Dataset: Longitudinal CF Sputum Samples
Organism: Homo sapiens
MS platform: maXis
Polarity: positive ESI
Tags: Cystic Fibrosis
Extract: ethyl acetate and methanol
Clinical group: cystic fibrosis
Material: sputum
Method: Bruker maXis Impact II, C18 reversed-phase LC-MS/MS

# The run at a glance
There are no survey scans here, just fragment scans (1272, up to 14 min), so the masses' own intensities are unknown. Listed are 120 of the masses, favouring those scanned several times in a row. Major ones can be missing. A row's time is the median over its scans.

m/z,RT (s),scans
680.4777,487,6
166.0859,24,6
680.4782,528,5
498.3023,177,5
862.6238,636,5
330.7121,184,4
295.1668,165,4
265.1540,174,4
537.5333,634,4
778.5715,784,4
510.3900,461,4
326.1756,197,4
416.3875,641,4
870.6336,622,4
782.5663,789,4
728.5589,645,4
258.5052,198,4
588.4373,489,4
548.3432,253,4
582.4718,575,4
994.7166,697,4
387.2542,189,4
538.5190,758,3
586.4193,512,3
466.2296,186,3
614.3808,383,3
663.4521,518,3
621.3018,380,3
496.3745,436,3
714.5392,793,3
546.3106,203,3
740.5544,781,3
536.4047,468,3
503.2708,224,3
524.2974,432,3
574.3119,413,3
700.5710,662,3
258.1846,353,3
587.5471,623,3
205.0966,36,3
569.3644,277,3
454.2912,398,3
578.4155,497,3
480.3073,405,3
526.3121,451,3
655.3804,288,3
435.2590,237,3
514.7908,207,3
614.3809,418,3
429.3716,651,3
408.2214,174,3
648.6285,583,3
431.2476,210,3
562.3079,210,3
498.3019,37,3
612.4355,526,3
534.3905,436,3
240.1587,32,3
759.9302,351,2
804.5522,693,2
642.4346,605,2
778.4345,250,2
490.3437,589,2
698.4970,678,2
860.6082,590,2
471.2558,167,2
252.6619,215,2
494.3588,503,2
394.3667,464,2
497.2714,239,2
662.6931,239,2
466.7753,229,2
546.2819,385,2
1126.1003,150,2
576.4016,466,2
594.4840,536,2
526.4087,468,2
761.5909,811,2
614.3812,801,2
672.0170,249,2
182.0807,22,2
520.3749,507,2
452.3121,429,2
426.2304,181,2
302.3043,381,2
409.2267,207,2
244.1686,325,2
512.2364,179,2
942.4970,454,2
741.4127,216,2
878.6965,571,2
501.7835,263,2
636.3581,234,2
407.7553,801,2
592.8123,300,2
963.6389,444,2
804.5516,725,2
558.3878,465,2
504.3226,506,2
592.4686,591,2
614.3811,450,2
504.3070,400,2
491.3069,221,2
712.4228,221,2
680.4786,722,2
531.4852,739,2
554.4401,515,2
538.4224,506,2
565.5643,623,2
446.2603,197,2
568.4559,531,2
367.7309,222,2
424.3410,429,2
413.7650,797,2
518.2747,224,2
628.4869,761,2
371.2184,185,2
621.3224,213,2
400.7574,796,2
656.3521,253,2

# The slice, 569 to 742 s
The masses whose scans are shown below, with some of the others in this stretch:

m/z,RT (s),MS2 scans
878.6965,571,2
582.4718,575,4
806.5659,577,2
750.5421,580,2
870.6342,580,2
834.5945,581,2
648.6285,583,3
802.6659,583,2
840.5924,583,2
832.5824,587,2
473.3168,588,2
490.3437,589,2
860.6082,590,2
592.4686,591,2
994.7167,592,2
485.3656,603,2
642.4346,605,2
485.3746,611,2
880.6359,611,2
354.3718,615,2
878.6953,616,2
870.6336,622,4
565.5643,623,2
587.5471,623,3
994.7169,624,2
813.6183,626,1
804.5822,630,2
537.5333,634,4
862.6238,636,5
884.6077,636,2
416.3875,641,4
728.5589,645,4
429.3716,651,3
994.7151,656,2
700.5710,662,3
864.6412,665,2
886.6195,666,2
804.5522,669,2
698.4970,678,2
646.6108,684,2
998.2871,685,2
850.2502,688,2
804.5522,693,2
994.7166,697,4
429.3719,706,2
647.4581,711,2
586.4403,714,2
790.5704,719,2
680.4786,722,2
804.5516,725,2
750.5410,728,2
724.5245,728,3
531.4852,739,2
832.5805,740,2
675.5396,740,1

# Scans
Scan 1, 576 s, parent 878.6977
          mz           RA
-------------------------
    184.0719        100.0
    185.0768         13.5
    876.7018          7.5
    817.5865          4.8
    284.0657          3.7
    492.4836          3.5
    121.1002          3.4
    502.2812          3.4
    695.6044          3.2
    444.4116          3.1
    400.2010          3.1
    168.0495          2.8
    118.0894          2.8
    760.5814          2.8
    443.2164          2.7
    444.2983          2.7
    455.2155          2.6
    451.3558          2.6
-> Lipid: PC O-44:5 (C52H96NO7P, [M+H]+).

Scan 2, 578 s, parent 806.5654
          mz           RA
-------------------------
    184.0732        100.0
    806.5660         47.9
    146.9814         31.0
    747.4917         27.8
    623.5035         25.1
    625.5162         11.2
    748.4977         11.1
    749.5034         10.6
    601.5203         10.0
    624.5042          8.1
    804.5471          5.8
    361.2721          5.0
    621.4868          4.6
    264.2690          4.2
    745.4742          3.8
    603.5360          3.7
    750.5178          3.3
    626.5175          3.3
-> Likely formula C46H80NO8P ([M+H]+, ion C46H81NO8P+). Likely class: Glycerophospholipids.
Peak assignments:
184.0732 C5H15NO4P+
264.2690 C18H34N+
361.2721 C23H37O3+
621.4868 C41H65O4+
623.5035 C41H67O4+
747.4917 C43H72O8P+ (loss of C3H9N)
806.5660 C46H81NO8P+ (precursor)

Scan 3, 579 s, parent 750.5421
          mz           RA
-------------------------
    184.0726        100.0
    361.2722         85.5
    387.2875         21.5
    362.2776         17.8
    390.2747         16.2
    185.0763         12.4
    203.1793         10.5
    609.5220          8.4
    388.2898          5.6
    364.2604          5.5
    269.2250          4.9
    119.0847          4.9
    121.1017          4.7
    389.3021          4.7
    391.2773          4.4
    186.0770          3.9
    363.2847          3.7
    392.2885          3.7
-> Ion formula C43H77NO7P+; adduct and structure open. Likely class: Glycerophospholipids.
Peak assignments:
119.0847 C9H11+
121.1017 C9H13+
184.0726 C5H15NO4P+
203.1793 C15H23+
269.2250 C20H29+
361.2722 C23H37O3+
364.2604 C18H39NO4P+
387.2875 C25H39O3+
390.2747 C20H41NO4P+
609.5220 C41H69O3+

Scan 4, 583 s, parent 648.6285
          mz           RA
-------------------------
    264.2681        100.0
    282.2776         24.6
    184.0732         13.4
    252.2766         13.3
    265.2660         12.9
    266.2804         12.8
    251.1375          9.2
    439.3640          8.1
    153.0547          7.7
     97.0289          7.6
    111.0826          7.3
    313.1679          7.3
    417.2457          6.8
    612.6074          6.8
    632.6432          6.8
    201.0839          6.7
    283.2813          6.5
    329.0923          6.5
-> [M+H]+ of Cer 18:1;O2/24:1, C42H81NO3 (rule-based lipid annotation).
Peak assignments:
97.0289 C5H5O2+
153.0547 C8H9O3+
264.2681 C18H34N+
282.2776 C18H36NO+
612.6074 C42H78NO+ (loss of 2 H2O)

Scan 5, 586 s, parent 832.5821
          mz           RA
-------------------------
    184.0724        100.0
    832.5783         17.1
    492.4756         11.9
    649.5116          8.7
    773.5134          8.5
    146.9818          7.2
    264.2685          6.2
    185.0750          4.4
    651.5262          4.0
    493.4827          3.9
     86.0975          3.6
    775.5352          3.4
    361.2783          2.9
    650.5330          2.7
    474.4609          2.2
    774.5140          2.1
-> Likely formula C48H82NO8P ([M+H]+, ion C48H83NO8P+). Likely class: Glycerophospholipids.
Peak assignments:
184.0724 C5H15NO4P+
264.2685 C18H34N+
492.4756 C32H62NO2+
832.5783 C48H83NO8P+ (precursor)

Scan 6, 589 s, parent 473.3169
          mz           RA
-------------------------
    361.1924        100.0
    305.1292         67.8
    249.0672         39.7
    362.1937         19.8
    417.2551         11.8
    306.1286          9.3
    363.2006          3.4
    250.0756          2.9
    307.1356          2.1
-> Likely formula C29H45O3P ([M+H]+, ion C29H46O3P+). Likely class: Benzene and substituted derivatives.
Possible structures for C29H45O3P [M+H]+ (probability):
CC(C)(C)c1ccc(OP(C)(=O)Oc2ccc(C(C)(C)C)cc2C(C)(C)C)c(C(C)(C)C)c1 (0.25)
bis(2,4-ditert-butylphenyl) methyl phosphite, COP(Oc1ccc(C(C)(C)C)cc1C(C)(C)C)Oc1ccc(C(C)(C)C)cc1C(C)(C)C (0.14)
Cc1cc(C(C)(C)C)c(OP(O)Oc2ccc(C(C)(C)C)cc2C(C)(C)C)c(C(C)(C)C)c1 (0.11)
not listed (0.50)
Peak assignments:
249.0672 C13H14O3P+
305.1292 C17H22O3P+
361.1924 C21H30O3P+
417.2551 C25H38O3P+ (loss of C4H8)

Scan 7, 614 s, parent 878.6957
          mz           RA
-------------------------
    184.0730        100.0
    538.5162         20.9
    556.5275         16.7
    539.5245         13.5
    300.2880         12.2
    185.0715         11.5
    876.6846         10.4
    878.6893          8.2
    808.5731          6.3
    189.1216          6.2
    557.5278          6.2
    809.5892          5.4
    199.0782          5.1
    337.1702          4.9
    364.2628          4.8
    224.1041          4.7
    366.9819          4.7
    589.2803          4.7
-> [M+H]+ of PC O-44:5, C52H96NO7P (rule-based lipid annotation).
Peak assignments:
184.0730 C5H15NO4P+
224.1041 C8H19NO4P+
300.2880 C18H38NO2+
364.2628 C25H34NO+
538.5162 C34H68NO3+
556.5275 C34H70NO4+
557.5278 C38H69O2+

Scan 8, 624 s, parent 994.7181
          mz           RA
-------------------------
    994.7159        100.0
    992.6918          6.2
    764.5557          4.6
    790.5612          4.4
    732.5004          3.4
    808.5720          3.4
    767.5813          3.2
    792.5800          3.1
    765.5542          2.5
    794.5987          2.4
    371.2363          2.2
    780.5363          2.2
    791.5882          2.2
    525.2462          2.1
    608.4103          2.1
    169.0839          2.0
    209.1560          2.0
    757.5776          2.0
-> Best ion formula, uncertain: C54H101NNaO13+. This ion alone may not settle the call.
Peak assignments:
169.0839 C7H14NaO3+
371.2363 C27H31O+
608.4103 C32H59NNaO8+
732.5004 C40H71NNaO9+
757.5776 C41H82NaO10+
780.5363 C42H77NaO11+•
790.5612 C40H81NNaO12+
791.5882 C43H83O12+
794.5987 C42H84NO12+
808.5720 C40H83NNaO13+
994.7159 C54H101NNaO13+ (precursor)

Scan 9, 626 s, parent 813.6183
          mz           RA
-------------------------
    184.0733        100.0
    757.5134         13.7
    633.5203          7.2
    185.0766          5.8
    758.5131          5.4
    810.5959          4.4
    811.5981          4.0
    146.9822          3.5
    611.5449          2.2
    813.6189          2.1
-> [M+H]+ of PC 38:3, C46H86NO8P. What was isolated is the M+1 isotope of that ion.

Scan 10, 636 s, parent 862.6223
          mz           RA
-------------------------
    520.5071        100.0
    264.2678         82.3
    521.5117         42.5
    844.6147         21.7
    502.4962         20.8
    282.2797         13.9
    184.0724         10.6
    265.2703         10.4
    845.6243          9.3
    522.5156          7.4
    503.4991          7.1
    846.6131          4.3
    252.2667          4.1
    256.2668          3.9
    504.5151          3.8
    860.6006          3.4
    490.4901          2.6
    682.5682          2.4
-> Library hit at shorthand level: Hex2Cer 18:1;O2/16:0 | C46H87NO13 | [M+H]+. Double-bond positions are not determined. Class: dihexosylceramide.
Peak assignments:
264.2678 C18H34N+
282.2797 C18H36NO+
502.4962 C34H64NO+
520.5071 C34H66NO2+
844.6147 C46H86NO12+ (loss of H2O)

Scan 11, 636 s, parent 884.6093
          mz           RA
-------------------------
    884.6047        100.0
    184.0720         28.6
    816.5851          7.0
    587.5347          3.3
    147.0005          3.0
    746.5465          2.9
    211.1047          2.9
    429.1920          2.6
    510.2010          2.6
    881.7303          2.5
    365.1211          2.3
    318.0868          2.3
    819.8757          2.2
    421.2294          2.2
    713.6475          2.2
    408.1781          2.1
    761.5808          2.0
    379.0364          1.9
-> Elutes with scan 10, and the two masses fit one molecule, C46H87NO13, as [M+H]+ there and [M+Na]+ here. Without that clue: Lipid: PC 44:9 (C52H86NO8P, [M+H]+).
Peak assignments:
184.0720 C5H15NO4P+
761.5808 C46H82O6P+
816.5851 C48H83NO7P+ (loss of C4H4O)
884.6047 C52H87NO8P+ (precursor)

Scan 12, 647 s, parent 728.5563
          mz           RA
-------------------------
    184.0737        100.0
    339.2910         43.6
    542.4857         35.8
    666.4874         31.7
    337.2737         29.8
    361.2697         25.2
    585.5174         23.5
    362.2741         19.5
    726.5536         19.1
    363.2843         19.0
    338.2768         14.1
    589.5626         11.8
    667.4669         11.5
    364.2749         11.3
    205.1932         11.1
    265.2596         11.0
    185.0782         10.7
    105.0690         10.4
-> Best ion formula, uncertain: C41H79NO7P+. Likely class: Glycerophospholipids.
Peak assignments:
105.0690 C8H9+
184.0737 C5H15NO4P+
337.2737 C21H37O3+
339.2910 C24H37N+•
542.4857 C40H62+•

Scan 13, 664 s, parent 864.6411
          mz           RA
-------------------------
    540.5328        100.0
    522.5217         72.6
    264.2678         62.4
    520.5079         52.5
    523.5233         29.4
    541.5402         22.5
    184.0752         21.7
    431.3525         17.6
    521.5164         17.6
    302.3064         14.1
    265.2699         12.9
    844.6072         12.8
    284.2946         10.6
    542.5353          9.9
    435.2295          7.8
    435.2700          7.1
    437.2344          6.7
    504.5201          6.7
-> Likely formula C46H89NO13 ([M+H]+, ion C46H90NO13+). Likely class: Sphingolipids.
Peak assignments:
184.0752 C12H10NO+
264.2678 C18H34N+
284.2946 C18H38NO+
431.3525 C28H47O3+
520.5079 C34H66NO2+
522.5217 C34H68NO2+
540.5328 C34H70NO3+

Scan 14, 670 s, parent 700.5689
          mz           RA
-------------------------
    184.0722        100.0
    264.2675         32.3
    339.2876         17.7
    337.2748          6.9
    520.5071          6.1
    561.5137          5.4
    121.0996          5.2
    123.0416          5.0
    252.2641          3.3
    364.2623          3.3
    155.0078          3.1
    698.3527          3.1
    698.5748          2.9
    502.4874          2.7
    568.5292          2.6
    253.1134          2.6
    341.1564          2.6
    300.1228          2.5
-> Level 3: HexCer 18:1;O2/16:0 | C40H77NO8 | [M+H]+.
Peak assignments:
264.2675 C18H34N+
339.2876 C21H39O3+
520.5071 C34H66NO2+

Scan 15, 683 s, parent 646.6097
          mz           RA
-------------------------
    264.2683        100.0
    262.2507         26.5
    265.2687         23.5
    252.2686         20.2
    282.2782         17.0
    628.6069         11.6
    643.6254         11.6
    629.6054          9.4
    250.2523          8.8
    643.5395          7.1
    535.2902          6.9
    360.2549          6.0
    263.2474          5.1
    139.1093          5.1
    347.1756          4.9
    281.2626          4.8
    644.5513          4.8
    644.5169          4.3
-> The fragments point to ceramide: Cer 18:1;O2/24:2, C42H79NO3, [M+H]+.
Peak assignments:
250.2523 C17H32N+
252.2686 C17H34N+
264.2683 C18H34N+
282.2782 C18H36NO+

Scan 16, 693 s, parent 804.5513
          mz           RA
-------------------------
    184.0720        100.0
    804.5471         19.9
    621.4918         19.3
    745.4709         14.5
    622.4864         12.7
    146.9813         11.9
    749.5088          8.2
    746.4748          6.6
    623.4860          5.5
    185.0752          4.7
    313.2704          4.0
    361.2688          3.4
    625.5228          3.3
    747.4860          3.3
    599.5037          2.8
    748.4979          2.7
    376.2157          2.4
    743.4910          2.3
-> [M+H]+ of PC 38:7, C46H78NO8P.
Peak assignments:
184.0720 C5H15NO4P+
749.5088 C43H74O8P+ (loss of C3H5N)
804.5471 C46H79NO8P+ (precursor)

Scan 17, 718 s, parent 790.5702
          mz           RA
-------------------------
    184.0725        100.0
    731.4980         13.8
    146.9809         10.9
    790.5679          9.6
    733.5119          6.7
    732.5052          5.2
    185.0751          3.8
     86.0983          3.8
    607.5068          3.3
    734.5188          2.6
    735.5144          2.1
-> Best ion formula, uncertain: C44H82NNaO7P+. Likely class: Glycerophospholipids.
Peak assignments:
146.9809 C2H5NaO4P+
731.4980 C41H73NaO7P+ (loss of C3H9N)
733.5119 C41H75NaO7P+ (loss of C3H7N)
790.5679 C44H82NNaO7P+ (precursor)

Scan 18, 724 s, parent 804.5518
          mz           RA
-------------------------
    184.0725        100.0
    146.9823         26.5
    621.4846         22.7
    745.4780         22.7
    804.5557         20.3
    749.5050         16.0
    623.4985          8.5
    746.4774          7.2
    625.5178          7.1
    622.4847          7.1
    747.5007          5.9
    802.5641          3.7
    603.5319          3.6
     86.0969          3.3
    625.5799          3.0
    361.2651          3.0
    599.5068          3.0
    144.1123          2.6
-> Likely the lipid PC 38:7 (C46H78NO8P, [M+H]+).
Peak assignments:
184.0725 C5H15NO4P+
623.4985 C34H72O7P+
745.4780 C43H70O8P+ (loss of C3H9N)
804.5557 C46H79NO8P+ (precursor)

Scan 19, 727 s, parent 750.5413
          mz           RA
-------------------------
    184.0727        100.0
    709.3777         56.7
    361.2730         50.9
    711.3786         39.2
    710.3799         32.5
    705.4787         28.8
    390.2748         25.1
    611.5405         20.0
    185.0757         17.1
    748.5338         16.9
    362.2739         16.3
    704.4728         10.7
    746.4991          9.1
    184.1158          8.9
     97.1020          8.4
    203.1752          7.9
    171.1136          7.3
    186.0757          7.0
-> Best ion formula, uncertain: C43H77NO7P+.

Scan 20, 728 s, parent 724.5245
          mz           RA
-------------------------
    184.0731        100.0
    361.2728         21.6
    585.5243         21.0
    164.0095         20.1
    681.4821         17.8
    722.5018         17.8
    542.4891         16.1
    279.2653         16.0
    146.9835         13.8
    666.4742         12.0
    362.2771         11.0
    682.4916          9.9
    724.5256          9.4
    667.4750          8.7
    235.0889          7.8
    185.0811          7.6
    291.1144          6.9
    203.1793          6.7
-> Best ion formula, uncertain: C41H75NO7P+.
Peak assignments:
146.9835 C4H4O4P+
164.0095 C4H7NO4P+
184.0731 C5H15NO4P+
185.0811 C9H13O4+
203.1793 C15H23+
291.1144 C16H20O3P+
361.2728 C23H37O3+
585.5243 C39H69O3+
681.4821 C39H70O7P+ (loss of C2H5N)
724.5256 C41H75NO7P+ (precursor)

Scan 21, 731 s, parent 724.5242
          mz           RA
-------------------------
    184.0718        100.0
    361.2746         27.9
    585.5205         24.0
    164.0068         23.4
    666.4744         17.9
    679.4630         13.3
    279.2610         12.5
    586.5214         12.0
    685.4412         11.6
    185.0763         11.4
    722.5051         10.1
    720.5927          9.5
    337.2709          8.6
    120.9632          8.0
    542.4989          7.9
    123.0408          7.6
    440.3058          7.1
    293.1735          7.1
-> Ion formula C41H75NO7P+; adduct and structure open. Likely class: Glycerophospholipids. This scan alone may not settle the call.
Peak assignments:
293.1735 C17H25O4+
585.5205 C39H69O3+

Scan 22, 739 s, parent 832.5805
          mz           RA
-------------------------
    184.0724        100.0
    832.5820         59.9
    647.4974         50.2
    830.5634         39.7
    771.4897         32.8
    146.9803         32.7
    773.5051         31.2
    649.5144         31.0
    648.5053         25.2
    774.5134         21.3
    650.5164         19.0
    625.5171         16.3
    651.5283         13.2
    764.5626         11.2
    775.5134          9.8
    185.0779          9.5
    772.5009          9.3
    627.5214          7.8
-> Best ion formula, uncertain: C46H84NNaO8P+. This scan alone may not settle the call.
Peak assignments:
648.5053 C37H72NNaO4P+
773.5051 C43H75NaO8P+ (loss of C3H9N)
774.5134 C43H76NaO8P+•
832.5820 C46H84NNaO8P+ (precursor)

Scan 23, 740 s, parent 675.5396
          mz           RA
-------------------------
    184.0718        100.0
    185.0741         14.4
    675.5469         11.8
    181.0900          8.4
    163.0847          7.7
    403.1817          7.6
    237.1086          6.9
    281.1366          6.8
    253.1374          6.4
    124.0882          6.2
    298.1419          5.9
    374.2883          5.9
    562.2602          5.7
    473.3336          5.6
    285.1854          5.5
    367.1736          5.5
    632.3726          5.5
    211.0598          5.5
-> [M+H]+ of SM 32:1;O2, C37H75N2O6P (rule-based lipid annotation).
Peak assignments:
285.1854 C19H25O2+
675.5469 C37H76N2O6P+ (precursor)

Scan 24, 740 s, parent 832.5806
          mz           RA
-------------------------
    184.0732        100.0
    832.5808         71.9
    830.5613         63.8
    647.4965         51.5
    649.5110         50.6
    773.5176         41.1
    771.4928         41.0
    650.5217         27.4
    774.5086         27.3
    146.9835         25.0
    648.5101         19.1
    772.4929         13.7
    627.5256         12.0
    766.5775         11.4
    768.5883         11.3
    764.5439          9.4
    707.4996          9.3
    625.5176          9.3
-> Ion formula C48H83NO8P+; adduct and structure open. This scan alone may not settle the call.

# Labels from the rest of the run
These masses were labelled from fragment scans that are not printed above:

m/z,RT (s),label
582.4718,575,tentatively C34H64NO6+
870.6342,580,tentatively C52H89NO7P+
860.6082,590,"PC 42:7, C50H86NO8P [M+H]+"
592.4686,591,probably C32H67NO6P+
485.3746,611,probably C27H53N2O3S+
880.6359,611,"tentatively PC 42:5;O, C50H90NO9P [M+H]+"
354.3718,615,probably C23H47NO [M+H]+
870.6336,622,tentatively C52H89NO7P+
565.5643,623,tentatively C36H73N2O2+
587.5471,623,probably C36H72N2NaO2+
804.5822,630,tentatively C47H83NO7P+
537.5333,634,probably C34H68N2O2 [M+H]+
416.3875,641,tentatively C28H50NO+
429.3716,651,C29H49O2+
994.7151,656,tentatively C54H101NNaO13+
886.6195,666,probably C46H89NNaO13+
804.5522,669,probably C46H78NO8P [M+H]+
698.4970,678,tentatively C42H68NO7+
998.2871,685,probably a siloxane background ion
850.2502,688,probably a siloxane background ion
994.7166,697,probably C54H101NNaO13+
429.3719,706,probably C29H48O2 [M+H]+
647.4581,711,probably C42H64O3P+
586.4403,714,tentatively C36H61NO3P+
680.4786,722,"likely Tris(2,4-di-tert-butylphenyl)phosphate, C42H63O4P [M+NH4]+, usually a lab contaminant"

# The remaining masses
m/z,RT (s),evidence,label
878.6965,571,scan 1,"PC O-44:5, C52H96NO7P [M+H]+"
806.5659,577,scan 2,probably C46H80NO8P [M+H]+
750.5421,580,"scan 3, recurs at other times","C43H77NO7P+ (perhaps background, or a peak's tail)"
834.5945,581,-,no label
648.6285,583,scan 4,"Cer 18:1;O2/24:1, C42H81NO3 [M+H]+"
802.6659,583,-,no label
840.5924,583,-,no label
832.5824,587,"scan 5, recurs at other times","probably C48H82NO8P [M+H]+ (perhaps background, or a peak's tail)"
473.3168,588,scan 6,probably C29H45O3P [M+H]+
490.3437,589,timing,probably [M+NH4]+ of the molecule that gives 473.3168 (C29H45O3P)
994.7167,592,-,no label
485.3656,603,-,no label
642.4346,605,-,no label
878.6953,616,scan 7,"PC O-44:5, C52H96NO7P [M+H]+"
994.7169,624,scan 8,tentatively C54H101NNaO13+
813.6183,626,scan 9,perhaps an isotope peak of C46H87NO8P+
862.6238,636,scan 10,"putatively Hex2Cer 18:1;O2/16:0, C46H87NO13 [M+H]+"
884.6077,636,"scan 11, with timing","PC 44:9, C52H86NO8P [M+H]+, though it may just be [M+Na]+ of the molecule that gives 862.6238 (putatively Hex2Cer 18:1;O2/16:0)"
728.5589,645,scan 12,tentatively C41H79NO7P+
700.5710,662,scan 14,"HexCer 18:1;O2/16:0, C40H77NO8 [M+H]+"
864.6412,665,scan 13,probably C46H89NO13 [M+H]+
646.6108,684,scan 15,"Cer 18:1;O2/24:2, C42H79NO3 [M+H]+"
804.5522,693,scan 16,"PC 38:7, C46H78NO8P [M+H]+"
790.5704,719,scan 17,tentatively C44H82NNaO7P+
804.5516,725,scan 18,"likely PC 38:7, C46H78NO8P [M+H]+"
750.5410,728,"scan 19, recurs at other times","tentatively C43H77NO7P+ (perhaps background, or a peak's tail)"
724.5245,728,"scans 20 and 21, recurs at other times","tentatively C41H75NO7P+ (perhaps background, or a peak's tail)"
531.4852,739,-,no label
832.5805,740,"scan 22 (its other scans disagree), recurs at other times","tentatively C46H84NNaO8P+ (perhaps background, or a peak's tail)"
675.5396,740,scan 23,"SM 32:1;O2, C37H75N2O6P [M+H]+"

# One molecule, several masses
- At 588 s, 2 masses probably come from one molecule, C29H45O3P: 473.3168 [M+H]+ and 490.3437 [M+NH4]+.